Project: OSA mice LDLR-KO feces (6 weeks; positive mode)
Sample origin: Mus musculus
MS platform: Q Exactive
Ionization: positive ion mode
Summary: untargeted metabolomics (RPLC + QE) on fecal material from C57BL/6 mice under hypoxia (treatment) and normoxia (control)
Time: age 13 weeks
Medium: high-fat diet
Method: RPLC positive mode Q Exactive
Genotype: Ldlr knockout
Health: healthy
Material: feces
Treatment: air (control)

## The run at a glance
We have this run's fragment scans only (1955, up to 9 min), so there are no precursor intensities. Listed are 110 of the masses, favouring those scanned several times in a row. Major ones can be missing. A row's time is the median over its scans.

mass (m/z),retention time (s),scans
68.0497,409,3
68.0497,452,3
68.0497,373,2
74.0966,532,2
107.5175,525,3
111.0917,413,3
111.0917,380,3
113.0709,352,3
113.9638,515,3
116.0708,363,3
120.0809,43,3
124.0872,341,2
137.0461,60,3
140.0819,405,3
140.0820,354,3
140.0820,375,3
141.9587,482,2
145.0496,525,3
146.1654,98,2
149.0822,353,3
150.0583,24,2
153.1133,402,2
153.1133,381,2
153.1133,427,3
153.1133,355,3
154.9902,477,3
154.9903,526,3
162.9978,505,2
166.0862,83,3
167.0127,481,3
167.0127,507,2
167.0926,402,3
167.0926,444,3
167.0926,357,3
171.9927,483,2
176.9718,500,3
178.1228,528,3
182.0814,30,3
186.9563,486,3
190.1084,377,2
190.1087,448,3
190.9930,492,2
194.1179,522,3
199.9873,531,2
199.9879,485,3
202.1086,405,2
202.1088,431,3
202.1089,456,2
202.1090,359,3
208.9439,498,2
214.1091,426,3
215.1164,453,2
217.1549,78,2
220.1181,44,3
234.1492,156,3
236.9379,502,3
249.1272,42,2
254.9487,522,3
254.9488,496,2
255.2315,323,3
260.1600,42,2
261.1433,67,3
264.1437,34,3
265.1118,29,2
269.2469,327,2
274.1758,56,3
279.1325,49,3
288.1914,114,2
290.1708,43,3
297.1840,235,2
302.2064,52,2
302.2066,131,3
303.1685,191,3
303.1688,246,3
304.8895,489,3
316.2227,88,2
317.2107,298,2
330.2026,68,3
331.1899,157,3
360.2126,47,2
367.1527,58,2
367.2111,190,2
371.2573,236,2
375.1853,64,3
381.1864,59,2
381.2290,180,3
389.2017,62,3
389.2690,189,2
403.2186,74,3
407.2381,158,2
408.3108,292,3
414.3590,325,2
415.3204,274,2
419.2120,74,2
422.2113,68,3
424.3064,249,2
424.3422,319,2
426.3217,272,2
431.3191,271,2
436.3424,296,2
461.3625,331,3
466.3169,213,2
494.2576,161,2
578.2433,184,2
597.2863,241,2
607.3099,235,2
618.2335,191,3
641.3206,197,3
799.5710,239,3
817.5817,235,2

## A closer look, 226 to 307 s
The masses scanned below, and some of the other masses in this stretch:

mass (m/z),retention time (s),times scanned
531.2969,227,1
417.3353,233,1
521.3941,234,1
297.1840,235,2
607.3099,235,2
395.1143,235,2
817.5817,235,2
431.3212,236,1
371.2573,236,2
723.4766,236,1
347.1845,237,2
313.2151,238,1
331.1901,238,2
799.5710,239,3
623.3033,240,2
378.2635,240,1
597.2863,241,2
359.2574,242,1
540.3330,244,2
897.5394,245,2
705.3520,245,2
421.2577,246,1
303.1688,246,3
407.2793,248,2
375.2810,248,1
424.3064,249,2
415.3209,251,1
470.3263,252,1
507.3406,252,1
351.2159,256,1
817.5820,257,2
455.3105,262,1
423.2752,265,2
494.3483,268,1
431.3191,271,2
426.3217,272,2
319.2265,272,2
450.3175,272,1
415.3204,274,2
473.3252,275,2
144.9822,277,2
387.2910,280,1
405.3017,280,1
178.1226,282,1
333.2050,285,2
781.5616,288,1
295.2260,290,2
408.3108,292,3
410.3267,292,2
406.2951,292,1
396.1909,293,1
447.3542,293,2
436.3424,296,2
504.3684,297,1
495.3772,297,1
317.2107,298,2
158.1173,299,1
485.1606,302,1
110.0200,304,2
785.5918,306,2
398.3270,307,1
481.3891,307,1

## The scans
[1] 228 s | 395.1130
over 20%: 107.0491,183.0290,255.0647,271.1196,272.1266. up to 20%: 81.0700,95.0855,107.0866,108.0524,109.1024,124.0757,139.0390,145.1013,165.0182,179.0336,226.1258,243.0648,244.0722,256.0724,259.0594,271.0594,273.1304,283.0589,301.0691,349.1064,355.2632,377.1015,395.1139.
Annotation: Ion C22H19O7+, likely [M+H]+ of C22H18O7; structure open. Estimated probability 0.98. Likely class: Diarylheptanoids.
Peak assignments: 95.0855: C7H11+ | 107.0491: C7H7O+ | 107.0866: C8H11+ | 139.0390: C7H7O3+ | 165.0182: C8H5O4+ | 183.0290: C8H7O5+ | 243.0648: C14H11O4+ (loss of C8H8O3) | 255.0647: C15H11O4+ (loss of C7H8O3) | 259.0594: C14H11O5+ (loss of C8H8O2) | 271.0594: C15H11O5+ (loss of C7H8O2) | 283.0589: C16H11O5+ (loss of C6H8O2) | 301.0691: C16H13O6+ (loss of C6H6O) | 349.1064: C21H17O5+ (loss of CH2O2) | 377.1015: C22H17O6+ (loss of H2O) | 395.1139: C22H19O7+ (precursor)
Ranked candidates for C22H18O7 [M+H]+: O=C1c2c(O)cc(O)c(Cc3cccc(O)c3)c2OC(c2ccc(O)cc2)C1O: 13% | not listed: 87%

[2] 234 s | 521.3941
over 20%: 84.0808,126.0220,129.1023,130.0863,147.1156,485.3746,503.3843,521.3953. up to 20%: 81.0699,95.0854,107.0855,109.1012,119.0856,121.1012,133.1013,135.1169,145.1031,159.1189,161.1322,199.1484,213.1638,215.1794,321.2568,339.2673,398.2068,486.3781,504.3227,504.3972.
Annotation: Ion C30H53N2O5+, likely [M+H]+ of C30H52N2O5; structure open. Estimated probability 0.95.
Peak assignments: 81.0699: C6H9+ | 84.0808: C5H10N+ | 95.0854: C7H11+ | 107.0855: C8H11+ | 109.1012: C8H13+ | 119.0856: C9H11+ | 121.1012: C9H13+ | 129.1023: C6H13N2O+ | 130.0863: C6H12NO2+ | 133.1013: C10H13+ | 135.1169: C10H15+ | 161.1322: C12H17+ | 199.1484: C15H19+ | 213.1638: C16H21+ | 215.1794: C16H23+ | 485.3746: C30H49N2O3+ (loss of 2 H2O) | 503.3843: C30H51N2O4+ (loss of H2O) | 521.3953: C30H53N2O5+ (precursor)

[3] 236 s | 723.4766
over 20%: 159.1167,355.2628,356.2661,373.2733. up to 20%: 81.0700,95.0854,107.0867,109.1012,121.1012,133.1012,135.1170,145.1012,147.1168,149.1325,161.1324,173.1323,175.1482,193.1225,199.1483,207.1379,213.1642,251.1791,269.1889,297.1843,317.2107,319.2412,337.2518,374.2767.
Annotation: Fragments with one fitting formula: 173.1323 C13H17+, 161.1324 C12H17+, 159.1167 C12H15+, 149.1325 C11H17+, 147.1168 C11H15+, 145.1012 C11H13+, 135.1170 C10H15+, 133.1012 C10H13+, 121.1012 C9H13+, 109.1012 C8H13+, 95.0854 C7H11+, 81.0700 C6H9+. Formula: undetermined. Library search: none.

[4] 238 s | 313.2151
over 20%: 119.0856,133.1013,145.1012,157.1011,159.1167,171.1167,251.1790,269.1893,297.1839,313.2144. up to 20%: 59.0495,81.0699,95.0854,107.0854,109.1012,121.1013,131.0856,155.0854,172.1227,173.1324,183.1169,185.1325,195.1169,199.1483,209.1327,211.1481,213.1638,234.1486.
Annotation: Ion formula probably C21H29O2+. Estimated probability 0.72.
Peak assignments: 59.0495: C3H7O+ | 81.0699: C6H9+ | 95.0854: C7H11+ | 107.0854: C8H11+ | 109.1012: C8H13+ | 119.0856: C9H11+ (loss of C12H18O2) | 121.1013: C9H13+ (loss of C12H16O2) | 131.0856: C10H11+ (loss of C11H18O2) | 133.1013: C10H13+ (loss of C11H16O2) | 145.1012: C11H13+ (loss of C10H16O2) | 155.0854: C12H11+ (loss of C9H18O2) | 157.1011: C12H13+ (loss of C9H16O2) | 159.1167: C12H15+ (loss of C9H14O2) | 171.1167: C13H15+ (loss of C8H14O2) | 173.1324: C13H17+ (loss of C8H12O2) | 183.1169: C14H15+ (loss of C7H14O2) | 185.1325: C14H17+ (loss of C7H12O2) | 195.1169: C15H15+ (loss of C6H14O2) | 199.1483: C15H19+ (loss of C6H10O2) | 209.1327: C16H17+ (loss of C5H12O2) | 211.1481: C16H19+ (loss of C5H10O2) | 213.1638: C16H21+ (loss of C5H8O2) | 251.1790: C19H23+ (loss of C2H6O2) | 269.1893: C19H25O+ (loss of C2H4O) | 297.1839: C20H25O2+ (loss of CH4) | 313.2144: C21H29O2+ (precursor)

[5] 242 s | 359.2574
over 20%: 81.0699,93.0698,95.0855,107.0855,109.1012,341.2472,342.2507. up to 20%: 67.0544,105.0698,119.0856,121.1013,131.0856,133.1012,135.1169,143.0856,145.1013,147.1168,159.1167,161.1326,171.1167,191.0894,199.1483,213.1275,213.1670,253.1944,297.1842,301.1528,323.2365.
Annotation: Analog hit: Deoxycholic acid | CC(CCC(=O)O)C1CCC2C3CCC4CC(O)CCC4(C)C3CC(O)C12C | [M+H-H2O]+ | delta -16.0313 | -CH4. (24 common, 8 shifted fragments) Ion formula C23H35O3+. The scaffold is a hypothesis.
Peak assignments: 67.0544: C5H7+ | 81.0699: C6H9+ | 93.0698: C7H9+ | 95.0855: C7H11+ | 105.0698: C8H9+ | 107.0855: C8H11+ | 109.1012: C8H13+ | 119.0856: C9H11+ | 121.1013: C9H13+ | 131.0856: C10H11+ | 133.1012: C10H13+ | 135.1169: C10H15+ | 143.0856: C11H11+ | 145.1013: C11H13+ | 147.1168: C11H15+ | 159.1167: C12H15+ | 161.1326: C12H17+ (loss of C11H18O3) | 171.1167: C13H15+ (loss of C10H20O3) | 199.1483: C15H19+ (loss of C8H16O3) | 323.2365: C23H31O+ (loss of 2 H2O) | 341.2472: C23H33O2+ (loss of H2O)

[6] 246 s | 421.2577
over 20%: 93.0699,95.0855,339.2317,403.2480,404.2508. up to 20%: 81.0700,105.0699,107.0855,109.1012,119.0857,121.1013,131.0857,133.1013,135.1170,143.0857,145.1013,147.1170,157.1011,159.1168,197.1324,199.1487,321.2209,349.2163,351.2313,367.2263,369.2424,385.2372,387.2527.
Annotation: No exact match. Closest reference: Digitoxigenin, CC12CCC(O)CC1CCC1C2CCC2(C)C(C3=CC(=O)OC3)CCC12O ([M+H]+ 375.2530), shifted by +46.0055 (+CH2O2). 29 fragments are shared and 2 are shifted. Likely C24H36O6, observed as [M+H]+. The link is tentative.
Peak assignments: 81.0700: C6H9+ | 93.0699: C7H9+ | 95.0855: C7H11+ | 105.0699: C8H9+ | 107.0855: C8H11+ | 109.1012: C8H13+ | 119.0857: C9H11+ | 121.1013: C9H13+ | 131.0857: C10H11+ | 133.1013: C10H13+ | 135.1170: C10H15+ | 143.0857: C11H11+ | 145.1013: C11H13+ | 147.1170: C11H15+ | 157.1011: C12H13+ | 159.1168: C12H15+ | 197.1324: C15H17+ | 199.1487: C15H19+ | 321.2209: C23H29O+ | 339.2317: C23H31O2+ | 367.2263: C24H31O3+ (loss of 3 H2O) | 385.2372: C24H33O4+ (loss of 2 H2O) | 403.2480: C24H35O5+ (loss of H2O)

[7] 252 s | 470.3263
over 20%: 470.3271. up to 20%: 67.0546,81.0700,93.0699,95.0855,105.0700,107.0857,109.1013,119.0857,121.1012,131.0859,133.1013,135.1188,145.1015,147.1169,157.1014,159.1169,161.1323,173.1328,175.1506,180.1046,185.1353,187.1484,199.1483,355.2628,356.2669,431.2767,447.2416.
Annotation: Ion formula C29H44NO4+; adduct and structure open. This ion alone may not settle the call. Estimated probability 0.91.
Peak assignments: 67.0546: C5H7+ | 81.0700: C6H9+ | 93.0699: C7H9+ | 95.0855: C7H11+ | 105.0700: C8H9+ | 107.0857: C8H11+ | 109.1013: C8H13+ | 119.0857: C9H11+ | 121.1012: C9H13+ | 131.0859: C10H11+ | 133.1013: C10H13+ | 145.1015: C11H13+ | 147.1169: C11H15+ | 157.1014: C12H13+ | 159.1169: C12H15+ | 161.1323: C12H17+ | 173.1328: C13H17+ | 187.1484: C14H19+ | 199.1483: C15H19+ | 355.2628: C24H35O2+ (loss of C5H9NO2) | 470.3271: C29H44NO4+ (precursor)

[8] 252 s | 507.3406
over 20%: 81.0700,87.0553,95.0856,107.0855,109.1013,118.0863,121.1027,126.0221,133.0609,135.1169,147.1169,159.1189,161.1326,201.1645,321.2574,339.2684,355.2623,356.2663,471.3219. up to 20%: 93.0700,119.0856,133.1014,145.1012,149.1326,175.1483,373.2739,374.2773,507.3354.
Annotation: [M+H]+ of C28H46N2O6; a weak lead is Asn-UDCA, CC(CCC(=O)NC(CC(N)=O)C(=O)O)C1CCC2C3C(O)CC4CC(O)CCC4(C)C3CCC12C or something close to it. Estimated probability 0.52.
Peak assignments: 81.0700: C6H9+ | 87.0553: C3H7N2O+ | 93.0700: C7H9+ | 95.0856: C7H11+ | 107.0855: C8H11+ | 109.1013: C8H13+ | 118.0863: C5H12NO2+ | 119.0856: C9H11+ | 133.0609: C4H9N2O3+ | 133.1014: C10H13+ | 135.1169: C10H15+ | 145.1012: C11H13+ | 147.1169: C11H15+ | 149.1326: C11H17+ | 161.1326: C12H17+ | 175.1483: C13H19+ | 201.1645: C15H21+ | 339.2684: C24H35O+ (loss of C4H12N2O5) | 355.2623: C24H35O2+ (loss of C4H12N2O4) | 373.2739: C24H37O3+ (loss of C4H10N2O3) | 471.3219: C28H43N2O4+ (loss of 2 H2O)

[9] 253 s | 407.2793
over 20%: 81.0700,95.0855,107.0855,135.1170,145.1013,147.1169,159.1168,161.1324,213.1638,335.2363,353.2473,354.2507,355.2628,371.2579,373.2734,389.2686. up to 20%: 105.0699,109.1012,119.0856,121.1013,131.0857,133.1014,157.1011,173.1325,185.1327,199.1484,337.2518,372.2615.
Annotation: C24H38O5, [M+H]+: CC(CCC(=O)O)C1CCC2C3C(=O)C(O)C4CC(O)CCC4(C)C3CCC12C or an isomer (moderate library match). Alternative with the same formula: 3-alpha-7-beta-12-keto (CC(CCC(=O)O)C1CCC2C3C(O)CC4CC(O)CCC4(C)C3CC(=O)C12C).
Peak assignments: 81.0700: C6H9+ | 95.0855: C7H11+ | 105.0699: C8H9+ | 107.0855: C8H11+ | 109.1012: C8H13+ | 119.0856: C9H11+ | 121.1013: C9H13+ | 131.0857: C10H11+ | 133.1014: C10H13+ | 135.1170: C10H15+ | 145.1013: C11H13+ | 147.1169: C11H15+ | 157.1011: C12H13+ | 159.1168: C12H15+ | 161.1324: C12H17+ | 173.1325: C13H17+ | 185.1327: C14H17+ | 199.1484: C15H19+ | 335.2363: C24H31O+ | 353.2473: C24H33O2+ (loss of 3 H2O) | 371.2579: C24H35O3+ (loss of 2 H2O) | 389.2686: C24H37O4+ (loss of H2O)

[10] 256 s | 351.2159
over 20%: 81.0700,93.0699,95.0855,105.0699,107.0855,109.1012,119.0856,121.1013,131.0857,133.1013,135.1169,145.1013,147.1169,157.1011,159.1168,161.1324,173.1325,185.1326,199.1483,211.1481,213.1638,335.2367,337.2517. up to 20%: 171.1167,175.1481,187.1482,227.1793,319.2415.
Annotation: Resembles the [M+H]+ spectrum of 7-hydroxy-10-(hydroxymethyl)-4,8,11,15-tetramethylbicyclo[11.2.0]pentadeca-4,8,14-trien-6-one (CC1=CC(=O)C(O)C(C)=CC(CO)C(C)CC2C=C(C)C2CC1, m/z 319.2268); the precursor differs by +O2. 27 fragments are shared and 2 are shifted. Likely C20H30O5, observed as [M+H]+. Treat the relationship as a lead only.
Peak assignments: 81.0700: C6H9+ | 93.0699: C7H9+ | 95.0855: C7H11+ | 105.0699: C8H9+ | 107.0855: C8H11+ | 109.1012: C8H13+ | 119.0856: C9H11+ | 121.1013: C9H13+ | 131.0857: C10H11+ | 133.1013: C10H13+ | 135.1169: C10H15+ | 145.1013: C11H13+ | 147.1169: C11H15+ | 157.1011: C12H13+ (loss of C8H18O5) | 159.1168: C12H15+ (loss of C8H16O5) | 161.1324: C12H17+ (loss of C8H14O5) | 171.1167: C13H15+ (loss of C7H16O5) | 173.1325: C13H17+ (loss of C7H14O5) | 175.1481: C13H19+ (loss of C7H12O5) | 185.1326: C14H17+ (loss of C6H14O5) | 187.1482: C14H19+ (loss of C6H12O5) | 199.1483: C15H19+ (loss of C5H12O5) | 213.1638: C16H21+ (loss of C4H10O5) | 227.1793: C17H23+ (loss of C3H8O5)

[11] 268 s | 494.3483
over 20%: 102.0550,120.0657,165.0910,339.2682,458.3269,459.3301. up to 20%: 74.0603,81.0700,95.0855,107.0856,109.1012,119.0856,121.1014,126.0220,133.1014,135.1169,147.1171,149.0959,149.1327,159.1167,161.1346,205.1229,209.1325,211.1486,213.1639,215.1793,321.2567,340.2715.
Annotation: Level 3: C28H47NO6 | [M+H]+ | Thr-UDCA or isomer | CC(O)C(NC(=O)CCC(C)C1CCC2C3C(O)CC4CC(O)CCC4(C)C3CCC12C)C(=O)O The spectrum does not separate it from Thr-HDCA (CC(O)C(NC(=O)CCC(C)C1CCC2C3CC(O)C4CC(O)CCC4(C)C3CCC12C)C(=O)O).
Peak assignments: 81.0700: C6H9+ | 95.0855: C7H11+ | 102.0550: C4H8NO2+ | 107.0856: C8H11+ | 109.1012: C8H13+ | 119.0856: C9H11+ | 120.0657: C4H10NO3+ | 121.1014: C9H13+ | 133.1014: C10H13+ | 135.1169: C10H15+ | 147.1171: C11H15+ | 149.1327: C11H17+ | 159.1167: C12H15+ | 211.1486: C16H19+ | 213.1639: C16H21+ | 215.1793: C16H23+ | 458.3269: C28H44NO4+ (loss of 2 H2O)

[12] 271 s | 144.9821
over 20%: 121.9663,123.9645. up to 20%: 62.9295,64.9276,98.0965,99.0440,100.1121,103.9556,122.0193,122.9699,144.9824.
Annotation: Likely inorganic or metal-containing ion. Estimated probability 0.80.

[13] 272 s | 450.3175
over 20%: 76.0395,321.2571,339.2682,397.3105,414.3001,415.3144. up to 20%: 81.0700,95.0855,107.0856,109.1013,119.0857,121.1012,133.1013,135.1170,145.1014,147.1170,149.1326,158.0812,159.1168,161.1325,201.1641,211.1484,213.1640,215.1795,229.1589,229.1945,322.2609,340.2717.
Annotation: [M+H]+ of C26H43NO5: glycodeoxycholic acid, CC(CCC(=O)NCC(=O)O)C1CCC2C3CCC4CC(O)CCC4(C)C3CC(O)C12C, or an isomer much like it. Estimated probability 0.99. Likely class: Steroids and steroid derivatives.
Peak assignments: 76.0395: C2H6NO2+ | 81.0700: C6H9+ | 95.0855: C7H11+ | 107.0856: C8H11+ | 109.1013: C8H13+ | 119.0857: C9H11+ | 121.1012: C9H13+ | 133.1013: C10H13+ | 135.1170: C10H15+ | 145.1014: C11H13+ | 147.1170: C11H15+ | 149.1326: C11H17+ | 158.0812: C7H12NO3+ | 159.1168: C12H15+ | 161.1325: C12H17+ | 201.1641: C15H21+ | 211.1484: C16H19+ | 213.1640: C16H21+ | 215.1795: C16H23+ | 229.1589: C16H21O+ | 229.1945: C17H25+ | 321.2571: C24H33+ | 339.2682: C24H35O+ | 414.3001: C26H40NO3+ (loss of 2 H2O)
Ranked candidates for C26H43NO5 [M+H]+: glycodeoxycholic acid, CC(CCC(=O)NCC(=O)O)C1CCC2C3CCC4CC(O)CCC4(C)C3CC(O)C12C: 44% | Glycoursodeoxycholic acid, CC(CCC(=O)NCC(=O)O)C1CCC2C3C(O)CC4CC(O)CCC4(C)C3CCC12C: 3% | not listed: 53%

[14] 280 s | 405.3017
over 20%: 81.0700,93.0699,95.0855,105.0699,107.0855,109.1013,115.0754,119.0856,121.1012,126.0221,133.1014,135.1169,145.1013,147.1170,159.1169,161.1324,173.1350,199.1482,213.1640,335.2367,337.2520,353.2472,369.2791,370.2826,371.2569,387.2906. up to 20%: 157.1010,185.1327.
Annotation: Ion formula C25H41O4+; adduct and structure open. Estimated probability 1.00. Likely class: Steroids and steroid derivatives.
Peak assignments: 81.0700: C6H9+ | 93.0699: C7H9+ | 95.0855: C7H11+ | 105.0699: C8H9+ | 107.0855: C8H11+ | 109.1013: C8H13+ | 115.0754: C6H11O2+ | 119.0856: C9H11+ | 121.1012: C9H13+ | 133.1014: C10H13+ | 135.1169: C10H15+ | 145.1013: C11H13+ | 147.1170: C11H15+ | 157.1010: C12H13+ | 159.1169: C12H15+ | 161.1324: C12H17+ | 185.1327: C14H17+ | 199.1482: C15H19+ | 213.1640: C16H21+ (loss of C9H20O4) | 335.2367: C24H31O+ | 337.2520: C24H33O+ | 353.2472: C24H33O2+ | 369.2791: C25H37O2+ (loss of 2 H2O) | 371.2569: C24H35O3+ | 387.2906: C25H39O3+ (loss of H2O)

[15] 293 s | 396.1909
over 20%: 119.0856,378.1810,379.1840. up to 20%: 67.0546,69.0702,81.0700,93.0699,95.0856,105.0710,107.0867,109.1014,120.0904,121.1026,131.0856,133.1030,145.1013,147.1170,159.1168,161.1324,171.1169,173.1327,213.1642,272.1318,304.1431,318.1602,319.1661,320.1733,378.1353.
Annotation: Ion formula probably C22H26N3O4+. Estimated probability 0.59.
Peak assignments: 67.0546: C5H7+ | 69.0702: C5H9+ | 81.0700: C6H9+ | 93.0699: C7H9+ | 95.0856: C7H11+ | 105.0710: C8H9+ | 109.1014: C8H13+ | 119.0856: C9H11+ | 131.0856: C10H11+ | 145.1013: C11H13+ | 147.1170: C11H15+ | 159.1168: C12H15+ | 161.1324: C12H17+ | 171.1169: C13H15+ | 173.1327: C13H17+ | 213.1642: C16H21+ (loss of C6H5N3O4) | 272.1318: C19H16N2+• | 304.1431: C19H18N3O+ (loss of C3H8O3) | 318.1602: C20H20N3O+ (loss of C2H6O3) | 319.1661: C17H23N2O4+ (loss of C5H3N) | 378.1810: C22H24N3O3+ (loss of H2O)

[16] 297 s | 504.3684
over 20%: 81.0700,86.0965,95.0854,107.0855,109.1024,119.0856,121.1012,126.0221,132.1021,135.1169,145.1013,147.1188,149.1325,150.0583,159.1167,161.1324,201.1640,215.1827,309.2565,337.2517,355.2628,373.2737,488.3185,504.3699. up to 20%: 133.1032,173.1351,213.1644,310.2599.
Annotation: Ion C30H50NO5+, likely [M+H]+ of C30H49NO5; structure open. Estimated probability 0.96. Likely class: Steroids and steroid derivatives.
Peak assignments: 81.0700: C6H9+ | 86.0965: C5H12N+ | 95.0854: C7H11+ | 107.0855: C8H11+ | 119.0856: C9H11+ | 121.1012: C9H13+ | 132.1021: C6H14NO2+ | 135.1169: C10H15+ | 145.1013: C11H13+ | 149.1325: C11H17+ | 159.1167: C12H15+ | 161.1324: C12H17+ | 201.1640: C15H21+ | 213.1644: C16H21+ | 309.2565: C23H33+ (loss of C7H17NO5) | 355.2628: C24H35O2+ (loss of C6H15NO3) | 373.2737: C24H37O3+ (loss of C6H13NO2) | 504.3699: C30H50NO5+ (precursor)
Ranked candidates for C30H49NO5 [M+H]+: CC(C)CC(NC(=O)CCC(C)C1CCC2C3CCC4CC(O)CCC4(C)C3CC(=O)C12C)C(=O)O (in silico): 9% | CCC(C)C(NC(=O)CCC(C)C1CCC2C3CCC4CC(O)CCC4(C)C3CC(=O)C12C)C(=O)O (in silico): 6% | not listed: 85%

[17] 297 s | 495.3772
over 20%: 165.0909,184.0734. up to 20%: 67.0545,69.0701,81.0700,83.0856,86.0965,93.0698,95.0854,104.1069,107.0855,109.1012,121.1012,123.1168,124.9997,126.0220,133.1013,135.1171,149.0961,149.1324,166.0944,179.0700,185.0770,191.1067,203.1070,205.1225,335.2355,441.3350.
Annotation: Fragments with one fitting formula: 149.1324 C11H17+, 135.1171 C10H15+, 123.1168 C9H15+, 121.1012 C9H13+, 109.1012 C8H13+, 107.0855 C8H11+, 104.1069 C5H14NO+, 95.0854 C7H11+, 93.0698 C7H9+, 86.0965 C5H12N+, 81.0700 C6H9+, 69.0701 C5H9+. Formula: undetermined. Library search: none.

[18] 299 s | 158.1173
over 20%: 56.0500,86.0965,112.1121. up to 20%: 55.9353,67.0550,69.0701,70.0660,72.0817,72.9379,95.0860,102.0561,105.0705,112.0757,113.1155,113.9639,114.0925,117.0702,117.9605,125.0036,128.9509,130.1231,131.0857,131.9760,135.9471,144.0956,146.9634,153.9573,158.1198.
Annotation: Ion C8H16NO2+, likely [M+H]+ of C8H15NO2; structure open. Estimated probability 0.88.
Peak assignments: 56.0500: C3H6N+ (loss of C5H10O2) | 69.0701: C5H9+ (loss of C3H7NO2) | 70.0660: C4H8N+ (loss of C4H8O2) | 72.0817: C4H10N+ (loss of C4H6O2) | 86.0965: C5H12N+ (loss of C3H4O2) | 102.0561: C4H8NO2+ (loss of C4H8) | 112.0757: C6H10NO+ (loss of C2H6O) | 112.1121: C7H14N+ (loss of CH2O2) | 130.1231: C7H16NO+ (loss of CO)
Ranked candidates for C8H15NO2 [M+H]+: 2-methyl-4-(2-methylpropyl)-1,3-oxazolidin-5-one, CC(C)CC1NC(C)OC1=O: 9% | 2-(ethenylamino)-4-methylpentanoic acid, C=CNC(CC(C)C)C(=O)O: 5% | not listed: 86%

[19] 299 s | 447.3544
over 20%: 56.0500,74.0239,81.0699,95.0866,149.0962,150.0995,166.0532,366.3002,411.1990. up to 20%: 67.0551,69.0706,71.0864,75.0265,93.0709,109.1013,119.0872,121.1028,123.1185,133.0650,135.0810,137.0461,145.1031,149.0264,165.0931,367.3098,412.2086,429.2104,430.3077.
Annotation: Fragments with one fitting formula: 135.0810 C9H11O+, 109.1013 C8H13+, 95.0866 C7H11+, 93.0709 C7H9+, 81.0699 C6H9+, 74.0239 C2H4NO2+, 71.0864 C5H11+, 69.0706 C5H9+, 67.0551 C5H7+, 56.0500 C3H6N+. Formula: undetermined. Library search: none.

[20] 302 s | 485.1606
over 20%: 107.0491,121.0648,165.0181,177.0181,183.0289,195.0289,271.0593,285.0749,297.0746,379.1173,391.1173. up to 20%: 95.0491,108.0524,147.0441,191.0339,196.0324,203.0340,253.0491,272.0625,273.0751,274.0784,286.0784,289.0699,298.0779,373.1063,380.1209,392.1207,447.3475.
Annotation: Ion C29H25O7+, likely [M+H]+ of C29H24O7; structure open. Estimated probability 0.99. Likely class: Diarylheptanoids.
Peak assignments: 95.0491: C6H7O+ | 107.0491: C7H7O+ | 121.0648: C8H9O+ | 165.0181: C8H5O4+ | 177.0181: C9H5O4+ | 183.0289: C8H7O5+ | 195.0289: C9H7O5+ | 253.0491: C15H9O4+ | 271.0593: C15H11O5+ | 273.0751: C15H13O5+ | 285.0749: C16H13O5+ | 289.0699: C15H13O6+ (loss of C14H12O) | 297.0746: C17H13O5+ (loss of C12H12O2) | 379.1173: C22H19O6+ (loss of C7H6O) | 391.1173: C23H19O6+ (loss of C6H6O)

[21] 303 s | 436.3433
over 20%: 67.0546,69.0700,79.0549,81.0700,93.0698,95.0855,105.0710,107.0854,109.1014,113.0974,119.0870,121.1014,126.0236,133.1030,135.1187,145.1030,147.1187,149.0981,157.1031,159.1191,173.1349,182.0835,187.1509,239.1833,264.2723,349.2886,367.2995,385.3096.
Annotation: Ion formula probably C26H46NO4+.

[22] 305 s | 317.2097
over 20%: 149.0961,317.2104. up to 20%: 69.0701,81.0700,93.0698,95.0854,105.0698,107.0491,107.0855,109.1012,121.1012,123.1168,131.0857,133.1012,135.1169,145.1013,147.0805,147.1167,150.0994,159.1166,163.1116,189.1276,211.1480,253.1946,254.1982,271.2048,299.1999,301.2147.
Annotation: Ion formula C20H29O3+; adduct and structure open. Estimated probability 1.00. Likely class: Prenol lipids.
Peak assignments: 69.0701: C5H9+ | 81.0700: C6H9+ | 93.0698: C7H9+ | 95.0854: C7H11+ | 105.0698: C8H9+ | 107.0491: C7H7O+ | 107.0855: C8H11+ | 109.1012: C8H13+ | 121.1012: C9H13+ (loss of C11H16O3) | 123.1168: C9H15+ (loss of C11H14O3) | 131.0857: C10H11+ (loss of C10H18O3) | 133.1012: C10H13+ (loss of C10H16O3) | 135.1169: C10H15+ (loss of C10H14O3) | 145.1013: C11H13+ (loss of C9H16O3) | 147.0805: C10H11O+ (loss of C10H18O2) | 147.1167: C11H15+ (loss of C9H14O3) | 149.0961: C10H13O+ (loss of C10H16O2) | 159.1166: C12H15+ (loss of C8H14O3) | 163.1116: C11H15O+ (loss of C9H14O2) | 189.1276: C13H17O+ (loss of C7H12O2) | 211.1480: C16H19+ (loss of C4H10O3) | 253.1946: C19H25+ (loss of CH2O2 + H2O) | 271.2048: C19H27O+ (loss of CH2O2) | 299.1999: C20H27O2+ (loss of H2O) | 317.2104: C20H29O3+ (precursor)

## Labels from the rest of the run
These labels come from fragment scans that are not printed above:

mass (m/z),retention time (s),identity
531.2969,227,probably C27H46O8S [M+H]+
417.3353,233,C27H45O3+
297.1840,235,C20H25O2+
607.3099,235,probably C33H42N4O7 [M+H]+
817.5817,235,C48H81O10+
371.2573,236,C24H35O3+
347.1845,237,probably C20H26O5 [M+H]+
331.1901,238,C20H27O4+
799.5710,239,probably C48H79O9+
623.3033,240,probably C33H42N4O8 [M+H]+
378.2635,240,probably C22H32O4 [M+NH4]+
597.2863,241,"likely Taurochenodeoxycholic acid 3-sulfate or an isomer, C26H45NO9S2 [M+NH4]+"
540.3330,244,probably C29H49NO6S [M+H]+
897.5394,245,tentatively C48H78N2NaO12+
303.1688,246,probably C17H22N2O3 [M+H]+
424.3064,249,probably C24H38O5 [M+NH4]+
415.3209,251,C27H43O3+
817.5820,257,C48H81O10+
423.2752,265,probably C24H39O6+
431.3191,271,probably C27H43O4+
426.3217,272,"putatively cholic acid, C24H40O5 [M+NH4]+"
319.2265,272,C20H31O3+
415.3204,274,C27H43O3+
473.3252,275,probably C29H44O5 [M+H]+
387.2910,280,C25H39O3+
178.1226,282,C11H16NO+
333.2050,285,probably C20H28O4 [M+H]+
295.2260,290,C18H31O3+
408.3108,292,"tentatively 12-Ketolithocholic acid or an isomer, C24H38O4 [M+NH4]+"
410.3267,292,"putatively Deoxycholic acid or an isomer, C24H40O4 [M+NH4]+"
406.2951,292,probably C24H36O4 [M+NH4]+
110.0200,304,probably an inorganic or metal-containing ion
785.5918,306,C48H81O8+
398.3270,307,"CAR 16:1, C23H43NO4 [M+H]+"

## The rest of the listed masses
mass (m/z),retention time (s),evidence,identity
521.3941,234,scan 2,probably C30H52N2O5 [M+H]+
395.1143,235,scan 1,probably C22H18O7 [M+H]+
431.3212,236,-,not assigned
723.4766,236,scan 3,not assigned
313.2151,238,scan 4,tentatively C21H29O2+
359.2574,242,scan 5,C23H35O3+
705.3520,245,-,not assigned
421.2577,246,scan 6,probably C24H36O6 [M+H]+
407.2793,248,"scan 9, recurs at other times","tentatively CC(CCC(=O)O)C1CCC2C3C(=O)C(O)C4CC(O)CCC4(C)C3CCC12C or an isomer, C24H38O5 [M+H]+ (perhaps background, or a peak's tail)"
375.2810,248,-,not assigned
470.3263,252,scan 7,probably C29H44NO4+
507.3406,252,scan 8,"tentatively Asn-UDCA or an isomer, C28H46N2O6 [M+H]+"
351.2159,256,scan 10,probably C20H30O5 [M+H]+
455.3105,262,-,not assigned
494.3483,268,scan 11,"tentatively Thr-UDCA or an isomer, C28H47NO6 [M+H]+"
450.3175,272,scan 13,"glycodeoxycholic acid or an isomer, C26H43NO5 [M+H]+"
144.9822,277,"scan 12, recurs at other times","probably an inorganic or metal-containing ion (perhaps background, or a peak's tail)"
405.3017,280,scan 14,C25H41O4+
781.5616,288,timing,probably [2M+H]+ of the molecule that gives 408.3108 (tentatively 12-Ketolithocholic acid or an isomer)
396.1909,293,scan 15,tentatively C22H26N3O4+
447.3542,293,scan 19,not assigned
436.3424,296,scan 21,tentatively C26H46NO4+
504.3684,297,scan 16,probably C30H49NO5 [M+H]+
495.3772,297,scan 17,not assigned
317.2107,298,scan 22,C20H29O3+
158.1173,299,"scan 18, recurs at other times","probably C8H15NO2 [M+H]+ (perhaps background, or a peak's tail)"
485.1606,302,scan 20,probably C29H24O7 [M+H]+
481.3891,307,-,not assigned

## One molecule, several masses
- At 292 s, 2 masses probably come from one molecule, tentatively 12-Ketolithocholic acid or an isomer (C24H38O4): 408.3108 [M+NH4]+ and 781.5616 [2M+H]+.